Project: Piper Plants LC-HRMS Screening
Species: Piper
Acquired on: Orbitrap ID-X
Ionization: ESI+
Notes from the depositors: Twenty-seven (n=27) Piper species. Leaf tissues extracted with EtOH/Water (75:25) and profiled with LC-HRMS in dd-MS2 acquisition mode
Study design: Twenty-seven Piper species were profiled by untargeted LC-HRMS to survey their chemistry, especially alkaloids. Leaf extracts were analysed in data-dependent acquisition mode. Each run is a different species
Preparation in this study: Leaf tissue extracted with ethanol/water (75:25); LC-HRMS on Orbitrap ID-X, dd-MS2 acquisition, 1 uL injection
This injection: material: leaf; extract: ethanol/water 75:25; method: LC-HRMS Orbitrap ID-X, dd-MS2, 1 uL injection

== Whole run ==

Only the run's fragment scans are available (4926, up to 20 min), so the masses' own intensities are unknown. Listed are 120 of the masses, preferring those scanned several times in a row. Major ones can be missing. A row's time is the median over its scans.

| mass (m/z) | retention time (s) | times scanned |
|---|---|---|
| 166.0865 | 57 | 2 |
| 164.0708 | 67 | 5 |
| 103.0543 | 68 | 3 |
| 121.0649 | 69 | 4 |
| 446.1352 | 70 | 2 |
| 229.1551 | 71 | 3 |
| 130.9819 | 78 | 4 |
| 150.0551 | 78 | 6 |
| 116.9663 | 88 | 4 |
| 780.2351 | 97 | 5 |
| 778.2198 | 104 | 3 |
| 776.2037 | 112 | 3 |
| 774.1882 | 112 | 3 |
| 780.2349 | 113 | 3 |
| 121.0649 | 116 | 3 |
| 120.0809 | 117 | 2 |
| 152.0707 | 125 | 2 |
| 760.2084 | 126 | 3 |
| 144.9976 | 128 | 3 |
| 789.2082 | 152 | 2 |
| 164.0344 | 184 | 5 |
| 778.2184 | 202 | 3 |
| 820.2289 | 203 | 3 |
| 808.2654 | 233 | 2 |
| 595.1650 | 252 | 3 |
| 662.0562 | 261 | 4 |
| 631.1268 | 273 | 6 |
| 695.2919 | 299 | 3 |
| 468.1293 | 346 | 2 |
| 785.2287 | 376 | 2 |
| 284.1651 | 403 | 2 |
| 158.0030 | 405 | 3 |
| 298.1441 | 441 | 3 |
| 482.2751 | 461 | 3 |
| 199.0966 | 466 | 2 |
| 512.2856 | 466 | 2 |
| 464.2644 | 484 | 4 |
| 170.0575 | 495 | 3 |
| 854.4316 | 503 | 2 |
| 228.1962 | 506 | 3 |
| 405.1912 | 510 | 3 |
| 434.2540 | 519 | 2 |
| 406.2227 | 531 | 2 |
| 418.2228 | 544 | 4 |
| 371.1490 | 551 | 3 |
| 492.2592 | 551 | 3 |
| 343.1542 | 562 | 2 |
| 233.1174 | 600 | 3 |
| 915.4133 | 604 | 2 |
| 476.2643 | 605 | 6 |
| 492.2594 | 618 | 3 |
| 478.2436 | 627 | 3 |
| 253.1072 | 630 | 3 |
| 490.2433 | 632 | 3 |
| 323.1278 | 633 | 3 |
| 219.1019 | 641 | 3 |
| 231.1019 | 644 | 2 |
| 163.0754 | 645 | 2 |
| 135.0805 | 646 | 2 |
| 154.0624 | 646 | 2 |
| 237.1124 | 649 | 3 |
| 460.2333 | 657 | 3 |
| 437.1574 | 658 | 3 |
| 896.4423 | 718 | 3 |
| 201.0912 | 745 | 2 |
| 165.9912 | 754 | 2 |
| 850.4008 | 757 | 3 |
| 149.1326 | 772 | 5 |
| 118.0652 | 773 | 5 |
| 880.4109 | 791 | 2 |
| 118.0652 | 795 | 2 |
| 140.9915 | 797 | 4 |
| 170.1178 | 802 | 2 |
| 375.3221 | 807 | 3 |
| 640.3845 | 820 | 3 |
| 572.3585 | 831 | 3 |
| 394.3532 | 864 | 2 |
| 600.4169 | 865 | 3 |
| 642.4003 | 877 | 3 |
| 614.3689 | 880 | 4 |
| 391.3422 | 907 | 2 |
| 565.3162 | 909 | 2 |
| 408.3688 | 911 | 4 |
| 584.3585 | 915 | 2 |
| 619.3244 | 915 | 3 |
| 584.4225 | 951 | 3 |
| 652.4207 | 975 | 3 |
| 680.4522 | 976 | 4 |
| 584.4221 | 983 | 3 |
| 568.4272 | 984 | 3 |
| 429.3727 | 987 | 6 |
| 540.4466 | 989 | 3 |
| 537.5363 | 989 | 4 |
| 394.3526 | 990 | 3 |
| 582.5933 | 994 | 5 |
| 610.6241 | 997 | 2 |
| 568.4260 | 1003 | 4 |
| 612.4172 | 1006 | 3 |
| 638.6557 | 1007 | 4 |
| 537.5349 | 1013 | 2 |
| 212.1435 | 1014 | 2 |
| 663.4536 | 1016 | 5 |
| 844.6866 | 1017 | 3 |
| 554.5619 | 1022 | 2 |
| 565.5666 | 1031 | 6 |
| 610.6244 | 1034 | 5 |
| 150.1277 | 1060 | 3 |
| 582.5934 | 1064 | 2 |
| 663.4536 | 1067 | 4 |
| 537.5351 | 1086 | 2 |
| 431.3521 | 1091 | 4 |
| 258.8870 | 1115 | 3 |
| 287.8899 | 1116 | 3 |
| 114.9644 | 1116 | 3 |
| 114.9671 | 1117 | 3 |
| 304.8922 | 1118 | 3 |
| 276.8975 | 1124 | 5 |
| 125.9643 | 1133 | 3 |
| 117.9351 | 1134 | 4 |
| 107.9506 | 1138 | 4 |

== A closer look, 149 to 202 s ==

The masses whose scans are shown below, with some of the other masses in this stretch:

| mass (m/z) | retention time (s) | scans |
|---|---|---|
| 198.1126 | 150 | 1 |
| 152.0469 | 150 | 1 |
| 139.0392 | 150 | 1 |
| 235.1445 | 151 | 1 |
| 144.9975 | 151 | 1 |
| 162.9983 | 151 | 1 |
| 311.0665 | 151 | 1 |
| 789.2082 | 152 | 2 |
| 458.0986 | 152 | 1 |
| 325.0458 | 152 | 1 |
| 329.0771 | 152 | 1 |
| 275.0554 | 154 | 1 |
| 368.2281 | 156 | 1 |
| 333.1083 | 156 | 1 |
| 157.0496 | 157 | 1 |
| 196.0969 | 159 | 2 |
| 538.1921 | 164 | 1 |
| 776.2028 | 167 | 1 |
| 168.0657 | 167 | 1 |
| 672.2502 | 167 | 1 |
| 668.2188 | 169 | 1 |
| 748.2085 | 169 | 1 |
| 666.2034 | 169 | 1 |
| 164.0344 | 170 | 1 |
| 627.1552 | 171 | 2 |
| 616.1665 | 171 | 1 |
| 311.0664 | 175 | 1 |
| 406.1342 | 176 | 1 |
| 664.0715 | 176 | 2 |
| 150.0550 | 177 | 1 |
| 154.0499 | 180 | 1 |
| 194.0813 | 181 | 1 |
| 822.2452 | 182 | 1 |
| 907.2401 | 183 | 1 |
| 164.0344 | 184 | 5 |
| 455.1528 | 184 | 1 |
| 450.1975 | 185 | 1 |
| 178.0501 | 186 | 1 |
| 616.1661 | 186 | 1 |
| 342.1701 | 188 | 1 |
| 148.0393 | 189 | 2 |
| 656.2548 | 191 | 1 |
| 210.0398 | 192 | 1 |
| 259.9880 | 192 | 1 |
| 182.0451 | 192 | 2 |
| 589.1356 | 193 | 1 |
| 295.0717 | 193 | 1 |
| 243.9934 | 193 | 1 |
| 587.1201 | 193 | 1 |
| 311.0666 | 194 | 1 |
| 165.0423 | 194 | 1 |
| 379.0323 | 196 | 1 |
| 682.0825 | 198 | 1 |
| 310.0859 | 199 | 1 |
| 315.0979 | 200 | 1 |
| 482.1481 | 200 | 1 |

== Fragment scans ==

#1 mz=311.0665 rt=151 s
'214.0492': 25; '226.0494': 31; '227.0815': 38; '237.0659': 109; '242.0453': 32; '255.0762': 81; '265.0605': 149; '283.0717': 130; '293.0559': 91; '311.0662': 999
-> Ion formula C16H11N2O5+; adduct and structure open. Estimated probability 1.00.
Annotated peaks:
311.0662: C16H11N2O5+ precursor
293.0559: C16H9N2O4+ (H2O lost)
283.0717: C15H11N2O4+ (CO lost)
265.0605: C15H9N2O3+ (CH2O2 lost)
255.0762: C14H11N2O3+ (C2O2 lost)
242.0453: C13H8NO4+ (C3H3NO lost)
237.0659: C14H9N2O2+ (C2H2O3 lost)
227.0815: C13H11N2O2+ (C3O3 lost)
226.0494: C13H8NO3+ (C3H3NO2 lost)
214.0492: C12H8NO3+ (C4H3NO2 lost)

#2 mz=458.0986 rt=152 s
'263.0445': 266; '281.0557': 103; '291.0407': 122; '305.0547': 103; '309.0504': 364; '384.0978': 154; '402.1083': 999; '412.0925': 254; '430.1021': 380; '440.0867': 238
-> Level 4: C24H15N3O7 | [M+H]+.
Annotated peaks:
440.0867: C24H14N3O6+ (H2O lost)
430.1021: C23H16N3O6+ (CO lost)
412.0925: C23H14N3O5+ (CH2O2 lost)
402.1083: C22H16N3O5+ (C2O2 lost)
384.0978: C22H14N3O4+ (C2H2O3 lost)
309.0504: C16H9N2O5+
305.0547: C17H9N2O4+
281.0557: C15H9N2O4+

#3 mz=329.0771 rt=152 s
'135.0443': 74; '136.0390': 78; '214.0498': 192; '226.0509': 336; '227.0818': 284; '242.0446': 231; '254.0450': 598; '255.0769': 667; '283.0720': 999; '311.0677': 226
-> C16H13N2O6+; most likely C16H12N2O6 as [M+H]+. No structure assigned. Estimated probability 0.71.
Annotated peaks:
283.0720: C15H11N2O4+ (CH2O2 lost)
255.0769: C14H11N2O3+ (C2H2O3 lost)
254.0450: C14H8NO4+ (C2H5NO2 lost)
242.0446: C13H8NO4+ (C3H5NO2 lost)
227.0818: C13H11N2O2+
214.0498: C12H8NO3+
136.0390: C7H6NO2+
135.0443: C8H7O2+

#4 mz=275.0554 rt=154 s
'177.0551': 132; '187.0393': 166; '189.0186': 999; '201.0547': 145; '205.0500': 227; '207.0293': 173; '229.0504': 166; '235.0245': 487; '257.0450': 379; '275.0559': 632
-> C14H11O6+; most likely C14H10O6 as [M+H]+. No structure assigned. Estimated probability 0.97.
Annotated peaks:
275.0559: C14H11O6+ precursor
257.0450: C14H9O5+ (H2O lost)
235.0245: C11H7O6+ (C3H4 lost)
207.0293: C10H7O5+ (C4H4O lost)
205.0500: C11H9O4+ (C3H2O2 lost)
201.0547: C12H9O3+ (C2H2O3 lost)
187.0393: C11H7O3+ (C3H4O3 lost)
177.0551: C10H9O3+ (C4H2O3 lost)

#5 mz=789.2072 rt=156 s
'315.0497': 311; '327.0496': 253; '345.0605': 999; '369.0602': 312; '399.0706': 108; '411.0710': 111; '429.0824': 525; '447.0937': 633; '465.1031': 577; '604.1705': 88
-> C33H41O22+; most likely C33H40O22 as [M+H]+. No structure assigned. Estimated probability 0.86. Class: Flavonoids.
Annotated peaks:
465.1031: C21H21O12+
429.0824: C21H17O10+
411.0710: C21H15O9+
399.0706: C20H15O9+
369.0602: C19H13O8+
345.0605: C17H13O8+
327.0496: C17H11O7+
315.0497: C16H11O7+

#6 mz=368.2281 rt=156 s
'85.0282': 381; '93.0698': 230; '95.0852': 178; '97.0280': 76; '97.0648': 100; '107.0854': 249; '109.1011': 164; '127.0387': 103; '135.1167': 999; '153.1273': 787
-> C16H34NO8+; most likely C16H30O8 as [M+NH4]+. No structure assigned. Estimated probability 0.95. Class: Prenol lipids.
Annotated peaks:
153.1273: C10H17O+
135.1167: C10H15+
127.0387: C6H7O3+
109.1011: C8H13+
107.0854: C8H11+
97.0648: C6H9O+
97.0280: C5H5O2+
95.0852: C7H11+
93.0698: C7H9+
85.0282: C4H5O2+

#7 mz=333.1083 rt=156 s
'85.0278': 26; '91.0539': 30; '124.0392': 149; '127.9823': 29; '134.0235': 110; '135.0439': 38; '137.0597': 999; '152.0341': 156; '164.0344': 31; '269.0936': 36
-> Tentative composition C16H17N2O6+. Estimated probability 0.78.
Annotated peaks:
152.0341: C7H6NO3+
137.0597: C8H9O2+
134.0235: C7H4NO2+
124.0392: C6H6NO2+

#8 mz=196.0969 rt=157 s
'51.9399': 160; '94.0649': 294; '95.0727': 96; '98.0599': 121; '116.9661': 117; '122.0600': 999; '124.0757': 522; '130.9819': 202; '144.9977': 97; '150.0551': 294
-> Ion formula C10H14NO3+; adduct and structure open. Estimated probability 0.99.
Ranked candidates for C10H13NO3 [M+H]+:
1-ethoxy-6-methyl-1,3-dihydrofuro[3,4-c]pyridin-7-ol, CCOC1OCc2cnc(C)c(O)c21 (10%)
something else (90%)
Annotated peaks:
150.0551: C8H8NO2+ (C2H6O lost)
124.0757: C7H10NO+ (C3H4O2 lost)
122.0600: C7H8NO+ (C3H6O2 lost)
98.0599: C5H8NO+ (C5H6O2 lost)
94.0649: C6H8N+

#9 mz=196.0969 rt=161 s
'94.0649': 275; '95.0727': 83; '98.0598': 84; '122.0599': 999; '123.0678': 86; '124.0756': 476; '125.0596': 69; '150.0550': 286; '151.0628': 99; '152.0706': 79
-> Ion formula C10H14NO3+; adduct and structure open. Estimated probability 0.99.
Ranked candidates for C10H13NO3 [M+H]+:
1-ethoxy-6-methyl-1,3-dihydrofuro[3,4-c]pyridin-7-ol, CCOC1OCc2cnc(C)c(O)c21 (10%)
something else (90%)
Annotated peaks:
152.0706: C8H10NO2+ (C2H4O lost)
150.0550: C8H8NO2+ (C2H6O lost)
125.0596: C7H9O2+ (C3H5NO lost)
124.0756: C7H10NO+ (C3H4O2 lost)
122.0599: C7H8NO+ (C3H6O2 lost)
98.0598: C5H8NO+ (C5H6O2 lost)
94.0649: C6H8N+

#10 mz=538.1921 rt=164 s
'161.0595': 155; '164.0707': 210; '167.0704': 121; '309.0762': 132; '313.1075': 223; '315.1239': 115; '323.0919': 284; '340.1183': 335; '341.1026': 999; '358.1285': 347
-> C25H32NO12+; most likely C25H31NO12 as [M+H]+. No structure assigned. Estimated probability 0.98.
Annotated peaks:
358.1285: C19H20NO6+
341.1026: C19H17O6+
340.1183: C19H18NO5+
313.1075: C18H17O5+
167.0704: C9H11O3+
164.0707: C9H10NO2+
161.0595: C10H9O2+

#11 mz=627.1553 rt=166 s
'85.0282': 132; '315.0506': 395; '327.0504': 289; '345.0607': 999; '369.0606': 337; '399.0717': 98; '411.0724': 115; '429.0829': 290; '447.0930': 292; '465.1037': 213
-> Level 3: related to the [M+H]+ ion of Vitexin 2''-O-beta-D-glucoside, O=c1cc(-c2ccc(O)cc2)oc2c(C3OC(CO)C(O)C(O)C3OC3OC(CO)C(O)C(O)C3O)c(O)cc(O)c12, with +O2 (+31.9898 Da). Formula C27H30O17, [M+H]+. Suggests two more oxygens. The scaffold is a hypothesis.
Annotated peaks:
465.1037: C21H21O12+
447.0930: C21H19O11+
399.0717: C20H15O9+
369.0606: C19H13O8+
345.0607: C17H13O8+
327.0504: C17H11O7+
315.0506: C16H11O7+
85.0282: C4H5O2+

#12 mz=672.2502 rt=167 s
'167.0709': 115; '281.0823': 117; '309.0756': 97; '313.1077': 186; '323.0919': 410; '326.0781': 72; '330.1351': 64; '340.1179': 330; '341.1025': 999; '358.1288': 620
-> Tentative composition C30H42NO16+. Estimated probability 0.79.
Annotated peaks:
358.1288: C19H20NO6+
341.1025: C19H17O6+
340.1179: C19H18NO5+
323.0919: C19H15O5+
313.1077: C18H17O5+
309.0756: C18H13O5+
281.0823: C20H11NO+•
167.0709: C9H11O3+

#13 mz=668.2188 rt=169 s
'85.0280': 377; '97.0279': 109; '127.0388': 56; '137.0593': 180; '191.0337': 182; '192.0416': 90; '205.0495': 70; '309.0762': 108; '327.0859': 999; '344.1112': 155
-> Ion formula C30H38NO16+; adduct and structure open. Estimated probability 0.95.
Annotated peaks:
327.0859: C18H15O6+
309.0762: C18H13O5+
205.0495: C11H9O4+
191.0337: C10H7O4+
137.0593: C8H9O2+
127.0388: C6H7O3+
97.0279: C5H5O2+
85.0280: C4H5O2+

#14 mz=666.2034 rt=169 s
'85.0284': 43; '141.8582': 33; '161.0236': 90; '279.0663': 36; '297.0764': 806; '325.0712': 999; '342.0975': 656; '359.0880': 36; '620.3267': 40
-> C30H36NO16+; most likely C30H35NO16 as [M+H]+. No structure assigned. Estimated probability 0.84.
Annotated peaks:
342.0975: C18H16NO6+
325.0712: C18H13O6+
297.0764: C17H13O5+
161.0236: C9H5O3+
85.0284: C4H5O2+

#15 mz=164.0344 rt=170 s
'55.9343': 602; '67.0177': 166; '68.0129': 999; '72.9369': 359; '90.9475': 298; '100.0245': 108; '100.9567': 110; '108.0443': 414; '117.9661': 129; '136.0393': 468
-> Ion formula C8H6NO3+; adduct and structure open. Estimated probability 0.92.
Annotated peaks:
136.0393: C7H6NO2+ (CO lost)
108.0443: C6H6NO+ (C2O2 lost)
68.0129: C3H2NO+ (C5H4O2 lost)
67.0177: C4H3O+ (C4H3NO2 lost)

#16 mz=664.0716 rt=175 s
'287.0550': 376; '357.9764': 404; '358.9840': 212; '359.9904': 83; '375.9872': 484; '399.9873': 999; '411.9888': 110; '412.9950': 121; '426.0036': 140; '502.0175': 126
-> Reads as inorganic or metal-containing ion. Estimated probability 0.65.

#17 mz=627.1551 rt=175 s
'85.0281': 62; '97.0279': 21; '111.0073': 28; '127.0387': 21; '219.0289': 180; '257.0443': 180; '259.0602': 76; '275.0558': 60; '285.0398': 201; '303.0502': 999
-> Ion formula C27H31O17+; adduct and structure open. Estimated probability 0.96.
Annotated peaks:
303.0502: C15H11O7+
285.0398: C15H9O6+
275.0558: C14H11O6+
259.0602: C14H11O5+
257.0443: C14H9O5+
219.0289: C11H7O5+
85.0281: C4H5O2+

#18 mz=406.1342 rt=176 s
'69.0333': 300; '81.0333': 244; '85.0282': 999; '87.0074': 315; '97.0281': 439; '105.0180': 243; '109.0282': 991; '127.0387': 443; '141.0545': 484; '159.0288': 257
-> C16H24NO11+; most likely C16H20O11 as [M+NH4]+. No structure assigned. Estimated probability 0.96. Class: Organooxygen compounds.
Ranked candidates for C16H20O11 [M+NH4]+:
COc1cc(OC2OC(COC(=O)CC(=O)O)C(O)C(O)C2O)ccc1O (in silico) (13%)
something else (87%)
Annotated peaks:
159.0288: C6H7O5+
141.0545: C7H9O3+
127.0387: C6H7O3+
109.0282: C6H5O2+
105.0180: C3H5O4+
97.0281: C5H5O2+
87.0074: C3H3O3+
85.0282: C4H5O2+
81.0333: C5H5O+
69.0333: C4H5O+

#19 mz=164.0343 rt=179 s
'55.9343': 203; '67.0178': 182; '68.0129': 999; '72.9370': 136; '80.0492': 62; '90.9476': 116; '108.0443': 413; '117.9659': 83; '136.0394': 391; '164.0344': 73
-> Ion formula C8H6NO3+; adduct and structure open. Estimated probability 0.92.
Annotated peaks:
164.0344: C8H6NO3+ precursor
136.0394: C7H6NO2+ (CO lost)
108.0443: C6H6NO+ (C2O2 lost)
80.0492: C5H6N+ (C3O3 lost)
68.0129: C3H2NO+ (C5H4O2 lost)
67.0178: C4H3O+ (C4H3NO2 lost)

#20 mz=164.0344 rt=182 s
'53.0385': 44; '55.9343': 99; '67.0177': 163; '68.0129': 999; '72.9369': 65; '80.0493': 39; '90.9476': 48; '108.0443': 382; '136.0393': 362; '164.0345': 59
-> Ion formula C8H6NO3+; adduct and structure open. Estimated probability 0.92.
Annotated peaks:
164.0345: C8H6NO3+ precursor
136.0393: C7H6NO2+ (CO lost)
108.0443: C6H6NO+ (C2O2 lost)
68.0129: C3H2NO+ (C5H4O2 lost)
67.0177: C4H3O+ (C4H3NO2 lost)

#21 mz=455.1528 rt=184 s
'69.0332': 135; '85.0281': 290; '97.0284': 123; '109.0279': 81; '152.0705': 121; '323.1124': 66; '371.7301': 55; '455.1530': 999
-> Tentative composition C19H28NaO11+. Estimated probability 0.68.
Ranked candidates for C19H28O11 [M+Na]+:
OCC1OC(OCCc2ccc(O)cc2)C(OC2OCC(O)C(O)C2O)C(O)C1O (20%)
Darendoside A, OCC1OC(OCCc2ccc(O)cc2)C(OC2OCC(O)(CO)C2O)C(O)C1O (7%)
something else (73%)
Annotated peaks:
455.1530: C19H28NaO11+ precursor
323.1124: C16H19O7+
109.0279: C6H5O2+
97.0284: C5H5O2+
85.0281: C4H5O2+
69.0332: C4H5O+

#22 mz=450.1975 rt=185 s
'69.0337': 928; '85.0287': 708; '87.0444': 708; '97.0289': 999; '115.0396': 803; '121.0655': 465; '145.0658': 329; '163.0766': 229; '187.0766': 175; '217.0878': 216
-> Ion formula C19H32NO11+; adduct and structure open. Estimated probability 1.00. Class: Phenols.
Annotated peaks:
217.0878: C16H11N+•
121.0655: C8H9O+
115.0396: C5H7O3+
97.0289: C5H5O2+
87.0444: C4H7O2+
85.0287: C4H5O2+
69.0337: C4H5O+

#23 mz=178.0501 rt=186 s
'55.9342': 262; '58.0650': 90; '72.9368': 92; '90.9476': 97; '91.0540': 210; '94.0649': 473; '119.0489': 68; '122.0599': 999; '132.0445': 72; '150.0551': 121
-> Ion formula C9H8NO3+; adduct and structure open. Estimated probability 1.00.
Annotated peaks:
150.0551: C8H8NO2+ (CO lost)
132.0445: C8H6NO+ (CH2O2 lost)
122.0599: C7H8NO+ (C2O2 lost)
119.0489: C8H7O+ (CHNO2 lost)
94.0649: C6H8N+ (C3O3 lost)
91.0540: C7H7+ (C2HNO3 lost)

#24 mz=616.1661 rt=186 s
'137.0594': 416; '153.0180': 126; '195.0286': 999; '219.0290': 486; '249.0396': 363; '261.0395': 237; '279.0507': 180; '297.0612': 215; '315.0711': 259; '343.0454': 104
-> Ion formula C29H30NO14+; adduct and structure open. Estimated probability 0.99.
Annotated peaks:
343.0454: C17H11O8+
315.0711: C13H15O9+
297.0612: C13H13O8+
279.0507: C13H11O7+
261.0395: C13H9O6+
249.0396: C12H9O6+
219.0290: C11H7O5+
195.0286: C9H7O5+
153.0180: C7H5O4+
137.0594: C8H9O2+

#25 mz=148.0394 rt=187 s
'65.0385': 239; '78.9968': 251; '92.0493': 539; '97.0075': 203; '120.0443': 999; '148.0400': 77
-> C8H6NO2+; most likely C8H5NO2 as [M+H]+. No structure assigned. Estimated probability 0.98.
Ranked candidates for C8H5NO2 [M+H]+:
Isatin, O=C1C(O)=Nc2ccccc21 (15%)
something else (85%)
Annotated peaks:
148.0400: C8H6NO2+ precursor
120.0443: C7H6NO+ (CO lost)
92.0493: C6H6N+ (C2O2 lost)
65.0385: C5H5+ (C3HNO2 lost)

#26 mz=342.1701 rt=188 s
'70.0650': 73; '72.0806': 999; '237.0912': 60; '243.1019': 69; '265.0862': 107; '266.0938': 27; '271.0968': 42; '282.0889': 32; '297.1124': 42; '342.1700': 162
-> Ion formula C20H24NO4+; adduct and structure open. Estimated probability 1.00.
Annotated peaks:
342.1700: C20H24NO4+ precursor
297.1124: C18H17O4+ (C2H7N lost)
271.0968: C16H15O4+ (C4H9N lost)
265.0862: C17H13O3+
243.1019: C15H15O3+ (C5H9NO lost)
237.0912: C16H13O2+
72.0806: C4H10N+
70.0650: C4H8N+

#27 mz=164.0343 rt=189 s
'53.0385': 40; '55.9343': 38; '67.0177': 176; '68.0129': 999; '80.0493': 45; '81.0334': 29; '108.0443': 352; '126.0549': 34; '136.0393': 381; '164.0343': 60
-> Ion formula C8H6NO3+; adduct and structure open. Estimated probability 1.00.
Annotated peaks:
164.0343: C8H6NO3+ precursor
136.0393: C7H6NO2+ (CO lost)
108.0443: C6H6NO+ (C2O2 lost)
80.0493: C5H6N+ (C3O3 lost)
68.0129: C3H2NO+ (C5H4O2 lost)
67.0177: C4H3O+ (C4H3NO2 lost)

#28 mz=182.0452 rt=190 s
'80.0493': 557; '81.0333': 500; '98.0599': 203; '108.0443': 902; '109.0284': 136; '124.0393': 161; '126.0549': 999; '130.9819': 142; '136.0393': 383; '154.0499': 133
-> C8H8NO4+; most likely C8H7NO4 as [M+H]+. No structure assigned. Estimated probability 0.84.
Ranked candidates for C8H7NO4 [M+H]+:
O=C1Nc2ccc(O)cc2OC1O (23%)
something else (77%)
Annotated peaks:
154.0499: C7H8NO3+ (CO lost)
136.0393: C7H6NO2+ (CH2O2 lost)
126.0549: C6H8NO2+ (C2O2 lost)
124.0393: C6H6NO2+ (C2H2O2 lost)
109.0284: C6H5O2+ (C2H3NO2 lost)
108.0443: C6H6NO+ (C2H2O3 lost)
98.0599: C5H8NO+ (C3O3 lost)
81.0333: C5H5O+
80.0493: C5H6N+

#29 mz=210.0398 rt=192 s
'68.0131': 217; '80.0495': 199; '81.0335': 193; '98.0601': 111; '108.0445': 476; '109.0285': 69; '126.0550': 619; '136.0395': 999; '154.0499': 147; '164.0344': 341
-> C9H8NO5+; most likely C9H7NO5 as [M+H]+. No structure assigned. Estimated probability 0.75.
Annotated peaks:
164.0344: C8H6NO3+ (CH2O2 lost)
154.0499: C7H8NO3+ (C2O2 lost)
136.0395: C7H6NO2+ (C2H2O3 lost)
126.0550: C6H8NO2+ (C3O3 lost)
109.0285: C6H5O2+
108.0445: C6H6NO+
81.0335: C5H5O+
80.0495: C5H6N+
68.0131: C3H2NO+

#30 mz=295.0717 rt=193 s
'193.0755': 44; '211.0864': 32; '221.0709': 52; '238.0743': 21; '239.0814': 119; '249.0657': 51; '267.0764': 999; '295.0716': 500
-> C16H11N2O4+; most likely C16H10N2O4 as [M+H]+. No structure assigned. Estimated probability 0.72. Class: Indoles and derivatives.
Ranked candidates for C16H10N2O4 [M+H]+:
3-(5,6-dihydroxy-1H-indol-3-yl)-1H-indole-5,6-dione, O=C1C=c2[nH]cc(-c3c[nH]c4cc(O)c(O)cc34)c2=CC1=O (13%)
4-(5,6-dihydroxy-1H-indol-2-yl)-1H-indole-5,6-dione, O=C1C=c2[nH]ccc2=C(c2cc3cc(O)c(O)cc3[nH]2)C1=O (13%)
2-(5,6-dihydroxy-1H-indol-2-yl)-1H-indole-5,6-dione, O=C1C=c2cc(-c3cc4cc(O)c(O)cc4[nH]3)[nH]c2=CC1=O (12%)
2-(5,6-dihydroxy-1H-indol-7-yl)-1H-indole-5,6-dione, O=C1C=c2cc(-c3c(O)c(O)cc4cc[nH]c34)[nH]c2=CC1=O (8%)
2-(3,5-dihydroxy-1H-indol-2-yl)-5-hydroxyindol-3-one, O=C1C(c2[nH]c3ccc(O)cc3c2O)=Nc2ccc(O)cc21 (6%)
something else (48%)
Annotated peaks:
295.0716: C16H11N2O4+ precursor
267.0764: C15H11N2O3+ (CO lost)
249.0657: C15H9N2O2+ (CH2O2 lost)
239.0814: C14H11N2O2+ (C2O2 lost)
221.0709: C14H9N2O+ (C2H2O3 lost)
193.0755: C13H9N2+

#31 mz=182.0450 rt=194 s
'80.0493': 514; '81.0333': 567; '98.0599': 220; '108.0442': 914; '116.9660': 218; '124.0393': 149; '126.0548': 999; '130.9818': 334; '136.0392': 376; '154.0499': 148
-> C8H8NO4+; most likely C8H7NO4 as [M+H]+. No structure assigned. Estimated probability 0.84.
Ranked candidates for C8H7NO4 [M+H]+:
O=C1Nc2ccc(O)cc2OC1O (23%)
something else (77%)
Annotated peaks:
154.0499: C7H8NO3+ (CO lost)
136.0392: C7H6NO2+ (CH2O2 lost)
126.0548: C6H8NO2+ (C2O2 lost)
124.0393: C6H6NO2+ (C2H2O2 lost)
108.0442: C6H6NO+ (C2H2O3 lost)
98.0599: C5H8NO+ (C3O3 lost)
81.0333: C5H5O+
80.0493: C5H6N+

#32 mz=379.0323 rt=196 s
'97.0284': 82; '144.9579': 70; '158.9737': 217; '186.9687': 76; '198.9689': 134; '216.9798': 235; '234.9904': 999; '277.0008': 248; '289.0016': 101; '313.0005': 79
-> Losses from the precursor: C6H10O5 to 216.9798, C6H12O6 to 198.9689. Fragments with one fitting formula: 97.0284 C5H5O2+. No formula scored well. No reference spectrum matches.

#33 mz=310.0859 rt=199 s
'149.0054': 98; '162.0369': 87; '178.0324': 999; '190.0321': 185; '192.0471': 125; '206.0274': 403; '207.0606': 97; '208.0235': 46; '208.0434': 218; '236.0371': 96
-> C13H16N3O4S+; most likely C13H15N3O4S as [M+H]+. No structure assigned. Estimated probability 0.87. Class: Carboxylic acids and derivatives.
Ranked candidates for C13H15N3O4S [M+H]+:
NC(Cc1cc(O)c2c(c1)SCC=N2)C(=O)NCC(=O)O (in silico) (12%)
CNC(=O)C1=Nc2c(O)cc(CC(N)C(=O)O)cc2SC1 (in silico) (5%)
something else (83%)
Annotated peaks:
236.0371: C11H10NO3S+ (C2H6N2O lost)
208.0434: C10H10NO2S+
206.0274: C10H8NO2S+
192.0471: C10H10NOS+
190.0321: C10H8NOS+
178.0324: C9H8NOS+
162.0369: C9H8NS+
149.0054: C8H5OS+

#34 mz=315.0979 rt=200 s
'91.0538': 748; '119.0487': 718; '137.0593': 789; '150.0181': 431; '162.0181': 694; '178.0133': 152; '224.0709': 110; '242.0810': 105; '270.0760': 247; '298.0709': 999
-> Ion formula C16H15N2O5+; adduct and structure open. Estimated probability 0.99.
Annotated peaks:
298.0709: C16H12NO5+ (NH3 lost)
270.0760: C15H12NO4+ (CH3NO lost)
242.0810: C14H12NO3+ (C2H3NO2 lost)
224.0709: C14H10NO2+ (C2H5NO3 lost)
150.0181: C7H4NO3+
137.0593: C8H9O2+
119.0487: C8H7O+
91.0538: C7H7+

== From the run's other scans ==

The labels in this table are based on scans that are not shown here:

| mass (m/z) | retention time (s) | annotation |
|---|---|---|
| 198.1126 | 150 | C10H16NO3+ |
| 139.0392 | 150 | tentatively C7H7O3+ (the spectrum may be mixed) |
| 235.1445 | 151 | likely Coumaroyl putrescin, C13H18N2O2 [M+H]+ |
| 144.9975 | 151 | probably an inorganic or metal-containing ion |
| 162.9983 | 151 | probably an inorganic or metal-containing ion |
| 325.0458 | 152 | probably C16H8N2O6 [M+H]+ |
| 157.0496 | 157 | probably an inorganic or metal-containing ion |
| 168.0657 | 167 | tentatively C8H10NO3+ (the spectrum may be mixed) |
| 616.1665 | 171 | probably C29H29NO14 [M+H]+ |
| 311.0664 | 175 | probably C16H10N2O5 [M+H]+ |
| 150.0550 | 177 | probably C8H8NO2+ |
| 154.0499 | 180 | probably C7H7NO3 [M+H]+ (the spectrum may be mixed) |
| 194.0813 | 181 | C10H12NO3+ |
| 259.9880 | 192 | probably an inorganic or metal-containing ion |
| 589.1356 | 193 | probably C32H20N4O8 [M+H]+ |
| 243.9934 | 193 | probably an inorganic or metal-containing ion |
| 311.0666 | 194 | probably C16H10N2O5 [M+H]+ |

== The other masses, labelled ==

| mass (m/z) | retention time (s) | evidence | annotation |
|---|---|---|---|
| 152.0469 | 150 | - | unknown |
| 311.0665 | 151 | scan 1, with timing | probably [M+H-H2O]+ of the molecule that gives 329.0771 (C16H12N2O6) |
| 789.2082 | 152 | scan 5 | probably C33H40O22 [M+H]+ |
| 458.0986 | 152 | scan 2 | probably C24H15N3O7 [M+H]+ |
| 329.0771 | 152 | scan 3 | probably C16H12N2O6 [M+H]+ |
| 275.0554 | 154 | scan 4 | probably C14H10O6 [M+H]+ |
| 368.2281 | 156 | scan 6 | probably C16H30O8 [M+NH4]+ |
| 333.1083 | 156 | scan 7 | tentatively C16H17N2O6+ |
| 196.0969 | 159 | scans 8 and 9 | C10H14NO3+ |
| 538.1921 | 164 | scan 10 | probably C25H31NO12 [M+H]+ |
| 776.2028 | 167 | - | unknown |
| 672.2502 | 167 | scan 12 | tentatively C30H42NO16+ |
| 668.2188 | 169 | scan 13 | C30H38NO16+ |
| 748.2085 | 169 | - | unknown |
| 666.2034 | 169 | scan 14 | probably C30H35NO16 [M+H]+ |
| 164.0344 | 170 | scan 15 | C8H6NO3+ |
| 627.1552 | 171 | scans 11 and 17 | probably C27H30O17 [M+H]+ |
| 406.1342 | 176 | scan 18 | probably C16H20O11 [M+NH4]+ |
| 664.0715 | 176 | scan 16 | probably an inorganic or metal-containing ion |
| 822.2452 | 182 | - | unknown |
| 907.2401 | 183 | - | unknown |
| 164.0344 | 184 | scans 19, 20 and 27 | C8H6NO3+ |
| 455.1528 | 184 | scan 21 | tentatively C19H28NaO11+ |
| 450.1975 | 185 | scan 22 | C19H32NO11+ |
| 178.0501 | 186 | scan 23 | C9H8NO3+ |
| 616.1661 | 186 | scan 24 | C29H30NO14+ |
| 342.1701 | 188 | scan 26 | C20H24NO4+ |
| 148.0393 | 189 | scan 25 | probably C8H5NO2 [M+H]+ |
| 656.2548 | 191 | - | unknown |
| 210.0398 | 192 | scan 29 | probably C9H7NO5 [M+H]+ |
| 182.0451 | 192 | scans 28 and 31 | probably C8H7NO4 [M+H]+ |
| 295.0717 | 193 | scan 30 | probably C16H10N2O4 [M+H]+ |
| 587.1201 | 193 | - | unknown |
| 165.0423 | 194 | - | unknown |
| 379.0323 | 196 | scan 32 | unknown |
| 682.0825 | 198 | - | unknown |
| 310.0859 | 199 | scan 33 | probably C13H15N3O4S [M+H]+ |
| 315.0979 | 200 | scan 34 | C16H15N2O5+ |
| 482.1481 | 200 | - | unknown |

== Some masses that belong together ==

- At 152 s, 2 masses probably come from one molecule, C16H12N2O6: 329.0771 [M+H]+ and 311.0665 [M+H-H2O]+.